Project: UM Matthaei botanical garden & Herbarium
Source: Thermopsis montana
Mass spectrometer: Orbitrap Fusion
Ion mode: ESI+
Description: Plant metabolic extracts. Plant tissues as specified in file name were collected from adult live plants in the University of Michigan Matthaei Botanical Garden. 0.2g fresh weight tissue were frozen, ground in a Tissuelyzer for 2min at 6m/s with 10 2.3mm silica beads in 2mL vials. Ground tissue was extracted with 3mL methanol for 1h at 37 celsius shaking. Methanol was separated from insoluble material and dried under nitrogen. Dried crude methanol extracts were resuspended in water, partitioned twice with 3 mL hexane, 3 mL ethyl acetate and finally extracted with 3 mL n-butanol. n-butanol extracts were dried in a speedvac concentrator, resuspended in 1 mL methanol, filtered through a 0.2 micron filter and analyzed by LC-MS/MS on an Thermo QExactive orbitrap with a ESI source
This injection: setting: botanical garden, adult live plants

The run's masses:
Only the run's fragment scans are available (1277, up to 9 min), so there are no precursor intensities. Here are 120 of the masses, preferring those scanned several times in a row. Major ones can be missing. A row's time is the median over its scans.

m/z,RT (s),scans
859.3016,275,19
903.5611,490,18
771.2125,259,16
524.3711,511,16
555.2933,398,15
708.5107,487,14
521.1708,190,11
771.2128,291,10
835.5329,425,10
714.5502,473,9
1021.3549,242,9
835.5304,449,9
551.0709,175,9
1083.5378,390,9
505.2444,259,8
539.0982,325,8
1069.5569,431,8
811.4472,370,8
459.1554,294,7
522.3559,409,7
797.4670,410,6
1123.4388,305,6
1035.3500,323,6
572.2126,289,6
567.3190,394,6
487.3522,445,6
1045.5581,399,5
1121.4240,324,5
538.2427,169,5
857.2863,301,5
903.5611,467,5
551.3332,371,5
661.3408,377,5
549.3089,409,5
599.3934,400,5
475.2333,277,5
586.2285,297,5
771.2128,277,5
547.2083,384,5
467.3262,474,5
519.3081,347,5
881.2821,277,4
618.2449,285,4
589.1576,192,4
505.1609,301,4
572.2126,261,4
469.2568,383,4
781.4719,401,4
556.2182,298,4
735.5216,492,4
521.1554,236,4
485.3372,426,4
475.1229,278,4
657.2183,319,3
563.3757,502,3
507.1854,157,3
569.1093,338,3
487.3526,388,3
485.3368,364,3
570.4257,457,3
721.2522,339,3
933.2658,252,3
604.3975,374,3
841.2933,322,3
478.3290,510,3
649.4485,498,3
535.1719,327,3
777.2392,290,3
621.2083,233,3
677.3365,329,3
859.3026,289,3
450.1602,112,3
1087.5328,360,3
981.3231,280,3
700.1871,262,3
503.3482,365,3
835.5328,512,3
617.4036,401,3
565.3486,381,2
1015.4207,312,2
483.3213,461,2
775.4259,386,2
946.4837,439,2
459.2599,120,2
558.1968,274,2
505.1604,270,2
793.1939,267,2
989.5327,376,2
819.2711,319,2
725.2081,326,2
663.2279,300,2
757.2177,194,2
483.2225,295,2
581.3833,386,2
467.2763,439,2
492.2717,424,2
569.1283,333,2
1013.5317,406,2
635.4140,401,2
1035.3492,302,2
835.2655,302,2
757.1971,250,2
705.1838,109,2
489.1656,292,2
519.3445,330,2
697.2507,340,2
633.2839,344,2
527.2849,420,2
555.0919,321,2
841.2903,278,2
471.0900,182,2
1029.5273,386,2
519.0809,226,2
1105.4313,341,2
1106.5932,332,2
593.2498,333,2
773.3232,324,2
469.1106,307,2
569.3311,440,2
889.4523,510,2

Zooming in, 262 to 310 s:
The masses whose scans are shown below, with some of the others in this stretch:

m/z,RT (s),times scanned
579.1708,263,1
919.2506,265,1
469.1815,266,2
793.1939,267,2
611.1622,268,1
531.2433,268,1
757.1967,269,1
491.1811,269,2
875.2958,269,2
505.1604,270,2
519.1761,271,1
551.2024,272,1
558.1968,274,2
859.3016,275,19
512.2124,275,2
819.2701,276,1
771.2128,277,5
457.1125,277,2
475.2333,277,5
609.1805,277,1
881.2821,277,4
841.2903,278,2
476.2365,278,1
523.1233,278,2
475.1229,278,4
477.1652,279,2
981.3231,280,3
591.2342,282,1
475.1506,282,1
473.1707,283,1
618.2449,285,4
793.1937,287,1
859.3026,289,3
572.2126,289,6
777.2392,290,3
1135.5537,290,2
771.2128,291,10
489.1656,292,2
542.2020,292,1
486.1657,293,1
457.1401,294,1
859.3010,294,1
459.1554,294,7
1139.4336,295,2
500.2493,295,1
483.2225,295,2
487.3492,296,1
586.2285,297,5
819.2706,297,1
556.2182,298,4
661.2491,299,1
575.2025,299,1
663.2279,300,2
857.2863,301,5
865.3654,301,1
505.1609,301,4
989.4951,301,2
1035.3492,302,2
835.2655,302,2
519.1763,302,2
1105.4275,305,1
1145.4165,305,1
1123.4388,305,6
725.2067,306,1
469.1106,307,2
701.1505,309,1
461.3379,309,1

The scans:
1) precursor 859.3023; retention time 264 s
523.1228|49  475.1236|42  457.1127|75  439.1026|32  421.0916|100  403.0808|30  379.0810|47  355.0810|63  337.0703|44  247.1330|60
Likely formula C42H50O19 ([M+H]+, ion C42H51O19+). Estimated probability 0.81.
Fragment ions: 523.1228 = C27H23O11+; 475.1236 = C23H23O11+; 457.1127 = C23H21O10+; 439.1026 = C23H19O9+; 421.0916 = C23H17O8+; 403.0808 = C23H15O7+; 379.0810 = C21H15O7+; 355.0810 = C19H15O7+; 337.0703 = C19H13O6+; 247.1330 = C15H19O3+

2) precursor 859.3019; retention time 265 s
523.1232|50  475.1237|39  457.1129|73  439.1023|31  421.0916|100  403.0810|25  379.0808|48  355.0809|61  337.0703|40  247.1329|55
Likely formula C42H50O19 ([M+H]+, ion C42H51O19+). Estimated probability 0.81.
Fragment ions: 523.1232 = C27H23O11+; 475.1237 = C23H23O11+; 457.1129 = C23H21O10+; 439.1023 = C23H19O9+; 421.0916 = C23H17O8+; 403.0810 = C23H15O7+; 379.0808 = C21H15O7+; 355.0809 = C19H15O7+; 337.0703 = C19H13O6+; 247.1329 = C15H19O3+

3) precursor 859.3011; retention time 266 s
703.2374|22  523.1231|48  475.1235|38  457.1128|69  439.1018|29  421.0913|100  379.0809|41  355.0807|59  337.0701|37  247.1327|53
Likely formula C42H50O19 ([M+H]+, ion C42H51O19+). Estimated probability 0.81.
Fragment ions: 523.1231 = C27H23O11+; 475.1235 = C23H23O11+; 457.1128 = C23H21O10+; 439.1018 = C23H19O9+; 421.0913 = C23H17O8+; 379.0809 = C21H15O7+; 355.0807 = C19H15O7+; 337.0701 = C19H13O6+; 247.1327 = C15H19O3+

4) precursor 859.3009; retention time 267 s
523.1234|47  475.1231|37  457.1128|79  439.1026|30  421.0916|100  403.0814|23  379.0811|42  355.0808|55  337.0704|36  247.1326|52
Likely formula C42H50O19 ([M+H]+, ion C42H51O19+). Estimated probability 0.81.
Fragment ions: 523.1234 = C27H23O11+; 475.1231 = C23H23O11+; 457.1128 = C23H21O10+; 439.1026 = C23H19O9+; 421.0916 = C23H17O8+; 403.0814 = C23H15O7+; 379.0811 = C21H15O7+; 355.0808 = C19H15O7+; 337.0704 = C19H13O6+; 247.1326 = C15H19O3+

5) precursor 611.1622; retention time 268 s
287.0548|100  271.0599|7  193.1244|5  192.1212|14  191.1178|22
The ion is C27H31O16+. Estimated probability 0.97. Likely class: Flavonoids.
Fragment ions: 287.0548 = C15H11O6+; 271.0599 = C15H11O5+

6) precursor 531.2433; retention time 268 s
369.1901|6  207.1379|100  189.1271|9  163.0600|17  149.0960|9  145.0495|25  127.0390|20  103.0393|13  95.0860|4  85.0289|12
Likely formula C25H38O12 ([M+H]+, ion C25H39O12+). Estimated probability 0.79.
Fragment ions: 369.1901 = C19H29O7+; 207.1379 = C13H19O2+; 189.1271 = C13H17O+; 163.0600 = C6H11O5+; 149.0960 = C10H13O+; 145.0495 = C6H9O4+; 127.0390 = C6H7O3+; 103.0393 = C4H7O3+; 85.0289 = C4H5O2+

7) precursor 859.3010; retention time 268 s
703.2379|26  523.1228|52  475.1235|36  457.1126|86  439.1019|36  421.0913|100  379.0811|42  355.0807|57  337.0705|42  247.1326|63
Likely formula C42H50O19 ([M+H]+, ion C42H51O19+). Estimated probability 0.81.
Fragment ions: 523.1228 = C27H23O11+; 475.1235 = C23H23O11+; 457.1126 = C23H21O10+; 439.1019 = C23H19O9+; 421.0913 = C23H17O8+; 379.0811 = C21H15O7+; 355.0807 = C19H15O7+; 337.0705 = C19H13O6+; 247.1326 = C15H19O3+

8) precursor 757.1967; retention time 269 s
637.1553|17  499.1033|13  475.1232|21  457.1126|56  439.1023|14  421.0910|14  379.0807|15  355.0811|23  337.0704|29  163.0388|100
Likely formula C36H36O18 ([M+H]+, ion C36H37O18+). Estimated probability 0.99.
Fragment ions: 637.1553 = C32H29O14+; 499.1033 = C28H19O9+; 475.1232 = C23H23O11+; 457.1126 = C23H21O10+; 439.1023 = C23H19O9+; 421.0910 = C23H17O8+; 379.0807 = C21H15O7+; 355.0811 = C19H15O7+; 337.0704 = C19H13O6+; 163.0388 = C9H7O3+

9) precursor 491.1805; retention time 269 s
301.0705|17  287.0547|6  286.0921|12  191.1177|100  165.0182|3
Candidate ion formulas, none certain: C27H27N2O7+ 0.23.

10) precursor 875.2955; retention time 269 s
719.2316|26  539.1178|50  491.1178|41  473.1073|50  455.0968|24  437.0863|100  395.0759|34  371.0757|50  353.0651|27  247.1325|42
Not annotated.

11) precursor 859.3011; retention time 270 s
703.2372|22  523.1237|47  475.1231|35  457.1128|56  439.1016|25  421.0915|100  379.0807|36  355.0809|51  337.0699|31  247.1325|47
Likely formula C42H50O19 ([M+H]+, ion C42H51O19+). Estimated probability 0.81.
Fragment ions: 523.1237 = C27H23O11+; 475.1231 = C23H23O11+; 457.1128 = C23H21O10+; 439.1016 = C23H19O9+; 421.0915 = C23H17O8+; 379.0807 = C21H15O7+; 355.0809 = C19H15O7+; 337.0699 = C19H13O6+; 247.1325 = C15H19O3+

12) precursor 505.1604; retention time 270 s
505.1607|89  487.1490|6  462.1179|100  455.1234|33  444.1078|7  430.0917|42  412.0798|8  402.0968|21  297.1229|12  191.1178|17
Candidate ion formulas, none certain: C27H25N2O8+ 0.38.

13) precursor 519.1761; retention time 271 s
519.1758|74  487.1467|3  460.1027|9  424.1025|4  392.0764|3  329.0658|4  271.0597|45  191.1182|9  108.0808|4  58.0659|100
Low-mass fragments fit 58.0659 C3H8N+. Candidate ion formulas, none certain: C28H27N2O8+ 0.12.

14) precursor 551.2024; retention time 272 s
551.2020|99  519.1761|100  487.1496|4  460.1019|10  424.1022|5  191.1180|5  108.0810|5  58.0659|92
Losses from the precursor: CH4O to 519.1761. Low-mass fragments fit 58.0659 C3H8N+. Candidate ion formulas, none certain: C29H31N2O9+ 0.17.

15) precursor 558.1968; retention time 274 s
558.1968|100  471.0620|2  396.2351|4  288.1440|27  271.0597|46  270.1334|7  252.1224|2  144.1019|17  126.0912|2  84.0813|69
Candidate ion formulas, none certain: C28H32NO11+ 0.65. Under C28H32NO11+: fragment formulas: 288.1440 C13H22NO6+, 271.0597 C15H11O5+, 270.1334 C13H20NO5+, 144.1019 C7H14NO2+, 84.0813 C5H10N+.

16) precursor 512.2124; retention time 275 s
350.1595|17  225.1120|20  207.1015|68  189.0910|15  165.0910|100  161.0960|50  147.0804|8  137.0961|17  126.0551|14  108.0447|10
Tentative composition C24H34NO11+. Estimated probability 0.79.
Fragment ions: 350.1595 = C18H24NO6+; 225.1120 = C12H17O4+; 207.1015 = C12H15O3+; 189.0910 = C12H13O2+; 165.0910 = C10H13O2+; 161.0960 = C11H13O+; 147.0804 = C10H11O+; 137.0961 = C9H13O+; 126.0551 = C6H8NO2+; 108.0447 = C6H6NO+

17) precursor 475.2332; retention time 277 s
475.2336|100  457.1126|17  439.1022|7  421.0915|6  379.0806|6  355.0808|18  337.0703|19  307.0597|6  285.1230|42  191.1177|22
Tentative composition C27H31N4O4+.

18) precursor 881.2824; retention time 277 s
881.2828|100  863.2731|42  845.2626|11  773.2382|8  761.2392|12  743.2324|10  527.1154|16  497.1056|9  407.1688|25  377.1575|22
This mass peaks at the same time as that of scan 1, and together they fit one molecule, C42H50O19, as [M+H]+ there and [M+Na]+ here. So this ion is probably C42H50NaO19+.
Fragment ions: 881.2828 = precursor; 863.2731 = C42H48NaO18+ (H2O lost); 761.2392 = C38H42NaO15+; 527.1154 = C24H24NaO12+; 497.1056 = C23H22NaO11+; 377.1575 = C18H26NaO7+

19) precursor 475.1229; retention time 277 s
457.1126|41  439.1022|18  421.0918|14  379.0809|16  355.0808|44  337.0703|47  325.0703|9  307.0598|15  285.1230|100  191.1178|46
Likely formula C23H22O11 ([M+H]+, ion C23H23O11+). Estimated probability 0.91.
Fragment ions: 457.1126 = C23H21O10+ (H2O lost); 439.1022 = C23H19O9+ (2 H2O lost); 421.0918 = C23H17O8+ (3 H2O lost); 379.0809 = C21H15O7+; 355.0808 = C19H15O7+; 337.0703 = C19H13O6+; 325.0703 = C18H13O6+; 307.0598 = C18H11O5+

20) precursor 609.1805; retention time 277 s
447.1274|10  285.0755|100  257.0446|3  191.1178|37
The ion is C28H33O15+. Estimated probability 0.93.
Possible structures for C28H32O15 [M+H]+ (probability): COc1ccc(-c2cc(=O)c3c(O)cc(OC4OC(CO)C(O)C(O)C4OC4OC(CO)C(O)C(O)C4O)cc3o2)cc1 (in silico): 5%; COc1ccc(-c2cc(=O)c3c(O)cc(OC4(C5OC(CO)C(O)C(O)C5O)OC(CO)C(O)C(O)C4O)cc3o2)cc1: 5%; not listed: 90%
Fragment ions: 447.1274 = C22H23O10+; 285.0755 = C16H13O5+

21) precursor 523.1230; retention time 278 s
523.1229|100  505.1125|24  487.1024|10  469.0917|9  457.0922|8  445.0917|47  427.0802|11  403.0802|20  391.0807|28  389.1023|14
Tentative composition C27H23O11+. Estimated probability 0.77.
Fragment ions: 523.1229 = precursor; 505.1125 = C27H21O10+ (H2O lost); 487.1024 = C27H19O9+ (2 H2O lost); 469.0917 = C27H17O8+ (3 H2O lost); 457.0922 = C26H17O8+; 445.0917 = C25H17O8+ (C2H6O3 lost); 427.0802 = C25H15O7+; 403.0802 = C23H15O7+; 391.0807 = C22H15O7+; 389.1023 = C23H17O6+

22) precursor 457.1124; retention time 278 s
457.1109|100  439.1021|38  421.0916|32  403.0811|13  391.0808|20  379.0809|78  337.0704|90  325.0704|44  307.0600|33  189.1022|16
Elutes with scan 19, and the two masses fit one molecule, C23H22O11, as [M+H]+ there and [M+H-H2O]+ here. So this ion is probably C23H21O10+.
Fragment ions: 457.1109 = precursor; 439.1021 = C23H19O9+ (H2O lost); 421.0916 = C23H17O8+ (2 H2O lost); 403.0811 = C23H15O7+ (3 H2O lost); 391.0808 = C22H15O7+; 379.0809 = C21H15O7+ (C2H6O3 lost); 337.0704 = C19H13O6+; 325.0704 = C18H13O6+; 307.0600 = C18H11O5+

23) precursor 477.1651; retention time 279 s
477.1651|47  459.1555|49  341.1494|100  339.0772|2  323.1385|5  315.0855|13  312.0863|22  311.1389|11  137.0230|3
Likely formula C26H24N2O7 ([M+H]+, ion C26H25N2O7+). Estimated probability 0.81.
Fragment ions: 477.1651 = precursor; 459.1555 = C26H23N2O6+ (H2O lost); 341.1494 = C19H21N2O4+; 323.1385 = C19H19N2O3+; 315.0855 = C17H15O6+; 312.0863 = C17H14NO5+; 311.1389 = C18H19N2O3+

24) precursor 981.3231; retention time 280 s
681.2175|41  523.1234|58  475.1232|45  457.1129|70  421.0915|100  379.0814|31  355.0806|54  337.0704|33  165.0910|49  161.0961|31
Likely formula C45H56O24 ([M+H]+, ion C45H57O24+). Estimated probability 0.79.
Fragment ions: 681.2175 = C35H37O14+; 475.1232 = C23H23O11+; 457.1129 = C23H21O10+; 421.0915 = C23H17O8+; 379.0814 = C21H15O7+; 355.0806 = C19H15O7+; 337.0704 = C19H13O6+; 165.0910 = C10H13O2+; 161.0961 = C11H13O+

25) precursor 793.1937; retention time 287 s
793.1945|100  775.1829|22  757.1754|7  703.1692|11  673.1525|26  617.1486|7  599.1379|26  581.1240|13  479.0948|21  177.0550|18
Tentatively Apigenin 6-C-(2-O-feruloyl)glucoside 8-C-glucoside, COc1cc(C=CC(=O)OC2C(c3c(O)c(C4OC(CO)C(O)C(O)C4O)c(O)c4c(=O)cc(-c5ccc(O)cc5)oc34)OC(CO)C(O)C2O)ccc1O or a related isomer (C37H38O18, [M+Na]+). Estimated probability 0.52.
Possible structures for C37H38O18 [M+Na]+ (probability): Apigenin 6-C-(2-O-feruloyl)glucoside 8-C-glucoside, COc1cc(C=CC(=O)OC2C(c3c(O)c(C4OC(CO)C(O)C(O)C4O)c(O)c4c(=O)cc(-c5ccc(O)cc5)oc34)OC(CO)C(O)C2O)ccc1O: 18%; COc1cc(C=CC(=O)OC2C(c3c(O)c(C4OC(CO)C(O)C(O)C4O)c4oc(-c5ccc(O)cc5)cc(=O)c4c3O)OC(CO)C(O)C2O)ccc1O: 5%; not listed: 77%
Fragment ions: 793.1945 = precursor; 775.1829 = C37H36NaO17+ (H2O lost); 703.1692 = C36H31O15+; 479.0948 = C23H20NaO10+; 177.0550 = C10H9O3+

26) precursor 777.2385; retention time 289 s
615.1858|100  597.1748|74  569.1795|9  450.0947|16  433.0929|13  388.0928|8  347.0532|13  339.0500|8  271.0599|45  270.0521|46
Tentative composition C40H41O16+. Estimated probability 0.65.
Fragment ions: 615.1858 = C34H31O11+; 597.1748 = C34H29O10+; 569.1795 = C33H29O9+; 450.0947 = C24H18O9+•; 433.0929 = C24H17O8+; 339.0500 = C18H11O7+; 271.0599 = C15H11O5+; 270.0521 = C15H10O5+•

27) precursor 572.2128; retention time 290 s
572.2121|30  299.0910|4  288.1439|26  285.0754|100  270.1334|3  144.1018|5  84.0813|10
The ion is C29H34NO11+. Estimated probability 1.00. Likely class: Isoflavonoids.
Fragment ions: 572.2121 = precursor; 299.0910 = C17H15O5+; 288.1439 = C13H22NO6+; 285.0754 = C16H13O5+; 144.1018 = C7H14NO2+; 84.0813 = C5H10N+

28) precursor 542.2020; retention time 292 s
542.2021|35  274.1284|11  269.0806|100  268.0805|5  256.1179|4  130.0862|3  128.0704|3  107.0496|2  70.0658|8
The ion is C28H32NO10+. Estimated probability 0.99. Likely class: Isoflavonoids.
Fragment ions: 542.2021 = precursor; 274.1284 = C12H20NO6+; 269.0806 = C16H13O4+; 268.0805 = C12H14NO6+; 70.0658 = C4H8N+

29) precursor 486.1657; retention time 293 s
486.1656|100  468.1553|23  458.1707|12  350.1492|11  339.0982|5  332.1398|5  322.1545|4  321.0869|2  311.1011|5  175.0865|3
Tentative composition C27H24N3O6+. Estimated probability 0.62.
Fragment ions: 486.1656 = precursor; 468.1553 = C27H22N3O5+ (H2O lost); 458.1707 = C26H24N3O5+ (CO lost); 350.1492 = C20H20N3O3+; 339.0982 = C18H15N2O5+; 332.1398 = C20H18N3O2+; 322.1545 = C19H20N3O2+; 321.0869 = C18H13N2O4+; 175.0865 = C10H11N2O+

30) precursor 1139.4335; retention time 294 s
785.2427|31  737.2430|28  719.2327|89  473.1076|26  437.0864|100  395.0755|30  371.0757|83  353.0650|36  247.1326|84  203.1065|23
No annotation.

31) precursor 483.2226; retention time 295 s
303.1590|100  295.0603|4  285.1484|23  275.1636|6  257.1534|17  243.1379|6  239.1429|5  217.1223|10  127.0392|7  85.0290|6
The ion is C24H35O10+. Estimated probability 0.94.
Fragment ions: 303.1590 = C18H23O4+; 285.1484 = C18H21O3+; 275.1636 = C17H23O3+; 257.1534 = C17H21O2+; 243.1379 = C16H19O2+; 239.1429 = C17H19O+; 217.1223 = C14H17O2+; 127.0392 = C6H7O3+; 85.0290 = C4H5O2+

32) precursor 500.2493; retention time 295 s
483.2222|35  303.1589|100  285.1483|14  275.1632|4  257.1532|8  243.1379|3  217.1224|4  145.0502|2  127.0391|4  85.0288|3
Likely formula C24H34O10 ([M+NH4]+, ion C24H38NO10+). Estimated probability 0.84.
Fragment ions: 483.2222 = C24H35O10+ (NH3 lost); 303.1589 = C18H23O4+; 257.1532 = C17H21O2+; 217.1224 = C14H17O2+

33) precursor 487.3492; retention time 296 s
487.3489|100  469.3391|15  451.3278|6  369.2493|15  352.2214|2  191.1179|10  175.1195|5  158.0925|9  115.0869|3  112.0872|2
Likely formula C24H46N4O6 ([M+H]+, ion C24H47N4O6+). Estimated probability 0.95. Likely class: Carboxylic acids and derivatives.
Fragment ions: 487.3489 = precursor; 469.3391 = C24H45N4O5+ (H2O lost); 451.3278 = C24H43N4O4+ (2 H2O lost); 369.2493 = C18H33N4O4+; 191.1179 = C11H15N2O+; 175.1195 = C6H15N4O2+; 158.0925 = C6H12N3O2+; 115.0869 = C5H11N2O+; 112.0872 = C5H10N3+

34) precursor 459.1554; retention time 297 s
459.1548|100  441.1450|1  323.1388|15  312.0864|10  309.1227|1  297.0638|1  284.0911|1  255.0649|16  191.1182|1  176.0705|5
Tentative composition C26H23N2O6+. Estimated probability 0.66.
Fragment ions: 459.1548 = precursor; 441.1450 = C26H21N2O5+ (H2O lost); 323.1388 = C19H19N2O3+; 312.0864 = C17H14NO5+; 309.1227 = C18H17N2O3+; 284.0911 = C16H14NO4+; 255.0649 = C15H11O4+; 191.1182 = C11H15N2O+; 176.0705 = C10H10NO2+

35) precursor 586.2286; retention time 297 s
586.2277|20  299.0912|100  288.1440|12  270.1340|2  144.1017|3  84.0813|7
Tentatively COc1ccc(-c2coc3cc(OC4OC(COC(=O)CC5CCNCC5)C(O)C(O)C4O)c(OC)cc3c2=O)cc1 or a related isomer (C30H35NO11, [M+H]+). Estimated probability 0.62. Likely class: Isoflavonoids.
Fragment ions: 586.2277 = precursor; 299.0912 = C17H15O5+; 288.1440 = C13H22NO6+; 84.0813 = C5H10N+

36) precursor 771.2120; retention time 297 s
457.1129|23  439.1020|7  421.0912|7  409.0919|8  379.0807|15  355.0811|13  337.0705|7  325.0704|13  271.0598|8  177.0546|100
Appears at about the same time as scan 25, and together they fit one molecule, C37H38O18, as [M+Na]+ there and [M+H]+ here. The ion is then C37H39O18+.
Fragment ions: 457.1129 = C23H21O10+; 439.1020 = C23H19O9+; 421.0912 = C23H17O8+; 409.0919 = C22H17O8+; 379.0807 = C21H15O7+; 355.0811 = C19H15O7+; 337.0705 = C19H13O6+; 325.0704 = C18H13O6+; 271.0598 = C15H11O5+; 177.0546 = C10H9O3+

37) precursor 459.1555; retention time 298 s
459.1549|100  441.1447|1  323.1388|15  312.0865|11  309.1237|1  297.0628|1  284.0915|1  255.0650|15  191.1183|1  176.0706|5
Tentative composition C26H23N2O6+. Estimated probability 0.66.
Fragment ions: 459.1549 = precursor; 441.1447 = C26H21N2O5+ (H2O lost); 323.1388 = C19H19N2O3+; 312.0865 = C17H14NO5+; 309.1237 = C18H17N2O3+; 284.0915 = C16H14NO4+; 255.0650 = C15H11O4+; 191.1183 = C11H15N2O+; 176.0706 = C10H10NO2+

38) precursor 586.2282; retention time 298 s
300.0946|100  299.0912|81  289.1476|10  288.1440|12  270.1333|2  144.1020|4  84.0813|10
The ion is C30H36NO11+. Estimated probability 1.00. Likely class: Isoflavonoids.
Fragment ions: 299.0912 = C17H15O5+; 288.1440 = C13H22NO6+; 84.0813 = C5H10N+

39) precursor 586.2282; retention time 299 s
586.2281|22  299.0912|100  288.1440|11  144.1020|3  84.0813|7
Tentatively COc1ccc(-c2coc3cc(OC4OC(COC(=O)CC5CCNCC5)C(O)C(O)C4O)c(OC)cc3c2=O)cc1 or a related isomer (C30H35NO11, [M+H]+). Estimated probability 0.62. Likely class: Isoflavonoids.
Fragment ions: 586.2281 = precursor; 299.0912 = C17H15O5+; 288.1440 = C13H22NO6+; 84.0813 = C5H10N+

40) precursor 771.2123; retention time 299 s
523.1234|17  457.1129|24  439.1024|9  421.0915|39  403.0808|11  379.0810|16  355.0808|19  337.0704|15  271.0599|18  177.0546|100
Appears at about the same time as scan 25, and the two masses fit one molecule, C37H38O18, as [M+Na]+ there and [M+H]+ here. So this ion is probably C37H39O18+.
Fragment ions: 523.1234 = C27H23O11+; 457.1129 = C23H21O10+; 439.1024 = C23H19O9+; 421.0915 = C23H17O8+; 403.0808 = C23H15O7+; 379.0810 = C21H15O7+; 355.0808 = C19H15O7+; 337.0704 = C19H13O6+; 271.0599 = C15H11O5+; 177.0546 = C10H9O3+

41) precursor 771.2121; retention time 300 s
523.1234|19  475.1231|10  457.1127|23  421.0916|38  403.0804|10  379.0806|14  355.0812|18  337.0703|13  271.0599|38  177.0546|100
This mass peaks at the same time as that of scan 25, and the two masses fit one molecule, C37H38O18, as [M+Na]+ there and [M+H]+ here. So this ion is probably C37H39O18+.
Fragment ions: 523.1234 = C27H23O11+; 475.1231 = C23H23O11+; 457.1127 = C23H21O10+; 421.0916 = C23H17O8+; 403.0804 = C23H15O7+; 379.0806 = C21H15O7+; 355.0812 = C19H15O7+; 337.0703 = C19H13O6+; 271.0599 = C15H11O5+; 177.0546 = C10H9O3+

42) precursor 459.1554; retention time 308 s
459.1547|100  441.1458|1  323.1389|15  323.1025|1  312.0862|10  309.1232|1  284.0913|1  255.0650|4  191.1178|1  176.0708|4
Tentative composition C26H23N2O6+. Estimated probability 0.66.
Fragment ions: 459.1547 = precursor; 441.1458 = C26H21N2O5+ (H2O lost); 323.1389 = C19H19N2O3+; 323.1025 = C18H15N2O4+; 312.0862 = C17H14NO5+; 309.1232 = C18H17N2O3+; 284.0913 = C16H14NO4+; 255.0650 = C15H11O4+; 191.1178 = C11H15N2O+; 176.0708 = C10H10NO2+

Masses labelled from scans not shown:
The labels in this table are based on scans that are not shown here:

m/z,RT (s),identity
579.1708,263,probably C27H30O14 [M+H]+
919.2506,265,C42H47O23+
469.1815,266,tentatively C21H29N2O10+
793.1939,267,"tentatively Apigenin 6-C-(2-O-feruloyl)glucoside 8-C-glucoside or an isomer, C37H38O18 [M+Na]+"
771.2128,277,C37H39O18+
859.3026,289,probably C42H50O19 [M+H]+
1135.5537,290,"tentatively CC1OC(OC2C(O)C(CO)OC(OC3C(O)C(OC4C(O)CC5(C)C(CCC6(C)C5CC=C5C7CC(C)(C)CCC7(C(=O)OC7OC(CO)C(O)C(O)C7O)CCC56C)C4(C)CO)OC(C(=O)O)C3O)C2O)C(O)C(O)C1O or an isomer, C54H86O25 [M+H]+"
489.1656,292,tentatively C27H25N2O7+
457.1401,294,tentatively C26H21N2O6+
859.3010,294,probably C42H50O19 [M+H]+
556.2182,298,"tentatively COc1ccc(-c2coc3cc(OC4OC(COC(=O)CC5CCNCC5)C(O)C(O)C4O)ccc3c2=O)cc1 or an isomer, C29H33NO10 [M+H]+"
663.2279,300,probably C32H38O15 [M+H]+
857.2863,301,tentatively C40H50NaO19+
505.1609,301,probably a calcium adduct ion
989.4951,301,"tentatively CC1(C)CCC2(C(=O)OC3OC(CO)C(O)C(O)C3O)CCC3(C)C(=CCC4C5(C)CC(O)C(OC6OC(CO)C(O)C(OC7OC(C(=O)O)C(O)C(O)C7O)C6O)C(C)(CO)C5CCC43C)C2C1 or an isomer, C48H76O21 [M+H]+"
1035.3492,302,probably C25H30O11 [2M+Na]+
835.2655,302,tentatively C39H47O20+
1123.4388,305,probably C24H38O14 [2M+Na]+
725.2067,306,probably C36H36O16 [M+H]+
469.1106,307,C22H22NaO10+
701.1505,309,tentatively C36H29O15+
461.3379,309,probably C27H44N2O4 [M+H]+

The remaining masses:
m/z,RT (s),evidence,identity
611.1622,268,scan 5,C27H31O16+
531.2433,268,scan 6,probably C25H38O12 [M+H]+
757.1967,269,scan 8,probably C36H36O18 [M+H]+
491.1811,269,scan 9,not assigned
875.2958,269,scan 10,not assigned
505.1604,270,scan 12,not assigned
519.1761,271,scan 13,not assigned
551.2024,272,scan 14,not assigned
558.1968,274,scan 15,not assigned
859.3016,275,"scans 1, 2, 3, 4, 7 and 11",probably C42H50O19 [M+H]+
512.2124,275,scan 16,tentatively C24H34NO11+
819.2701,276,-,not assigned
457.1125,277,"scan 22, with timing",probably [M+H-H2O]+ of the molecule that gives 475.1229 (C23H22O11)
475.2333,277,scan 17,tentatively C27H31N4O4+
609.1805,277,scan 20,C28H33O15+
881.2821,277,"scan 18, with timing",probably [M+Na]+ of the molecule that gives 859.3016 (C42H50O19)
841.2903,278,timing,probably [M+H-H2O]+ of the molecule that gives 859.3016 (C42H50O19)
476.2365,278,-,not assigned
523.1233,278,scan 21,tentatively C27H23O11+
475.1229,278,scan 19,probably C23H22O11 [M+H]+
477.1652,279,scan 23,probably C26H24N2O7 [M+H]+
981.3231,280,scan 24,probably C45H56O24 [M+H]+
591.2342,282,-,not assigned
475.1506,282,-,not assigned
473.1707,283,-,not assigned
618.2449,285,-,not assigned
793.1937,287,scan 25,"tentatively Apigenin 6-C-(2-O-feruloyl)glucoside 8-C-glucoside or an isomer, C37H38O18 [M+Na]+"
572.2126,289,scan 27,C29H34NO11+
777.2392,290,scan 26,tentatively C40H41O16+
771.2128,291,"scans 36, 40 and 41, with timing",probably [M+H]+ of the molecule that gives 793.1937 (C37H38O18)
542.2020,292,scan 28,C28H32NO10+
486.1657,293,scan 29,tentatively C27H24N3O6+
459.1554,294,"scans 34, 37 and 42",tentatively C26H23N2O6+
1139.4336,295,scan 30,not assigned
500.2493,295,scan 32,probably C24H34O10 [M+NH4]+
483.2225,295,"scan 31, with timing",probably [M+H]+ of the molecule that gives 500.2493 (C24H34O10)
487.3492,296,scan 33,probably C24H46N4O6 [M+H]+
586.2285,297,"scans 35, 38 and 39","tentatively COc1ccc(-c2coc3cc(OC4OC(COC(=O)CC5CCNCC5)C(O)C(O)C4O)c(OC)cc3c2=O)cc1 or an isomer, C30H35NO11 [M+H]+"
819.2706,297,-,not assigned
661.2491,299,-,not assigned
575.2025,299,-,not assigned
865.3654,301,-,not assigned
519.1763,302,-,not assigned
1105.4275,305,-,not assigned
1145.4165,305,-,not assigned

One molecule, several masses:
- At 275 s, 3 masses probably come from one molecule, C42H50O19: 859.3016 [M+H]+, 881.2821 [M+Na]+ and 841.2903 [M+H-H2O]+.
- At 278 s, 2 masses probably come from one molecule, C23H22O11: 475.1229 [M+H]+ and 457.1125 [M+H-H2O]+.
- At 287 s, 2 masses probably come from one molecule, tentatively Apigenin 6-C-(2-O-feruloyl)glucoside 8-C-glucoside or an isomer (C37H38O18): 793.1937 [M+Na]+ and 771.2128 [M+H]+.
- At 295 s, 2 masses probably come from one molecule, C24H34O10: 500.2493 [M+NH4]+ and 483.2225 [M+H]+.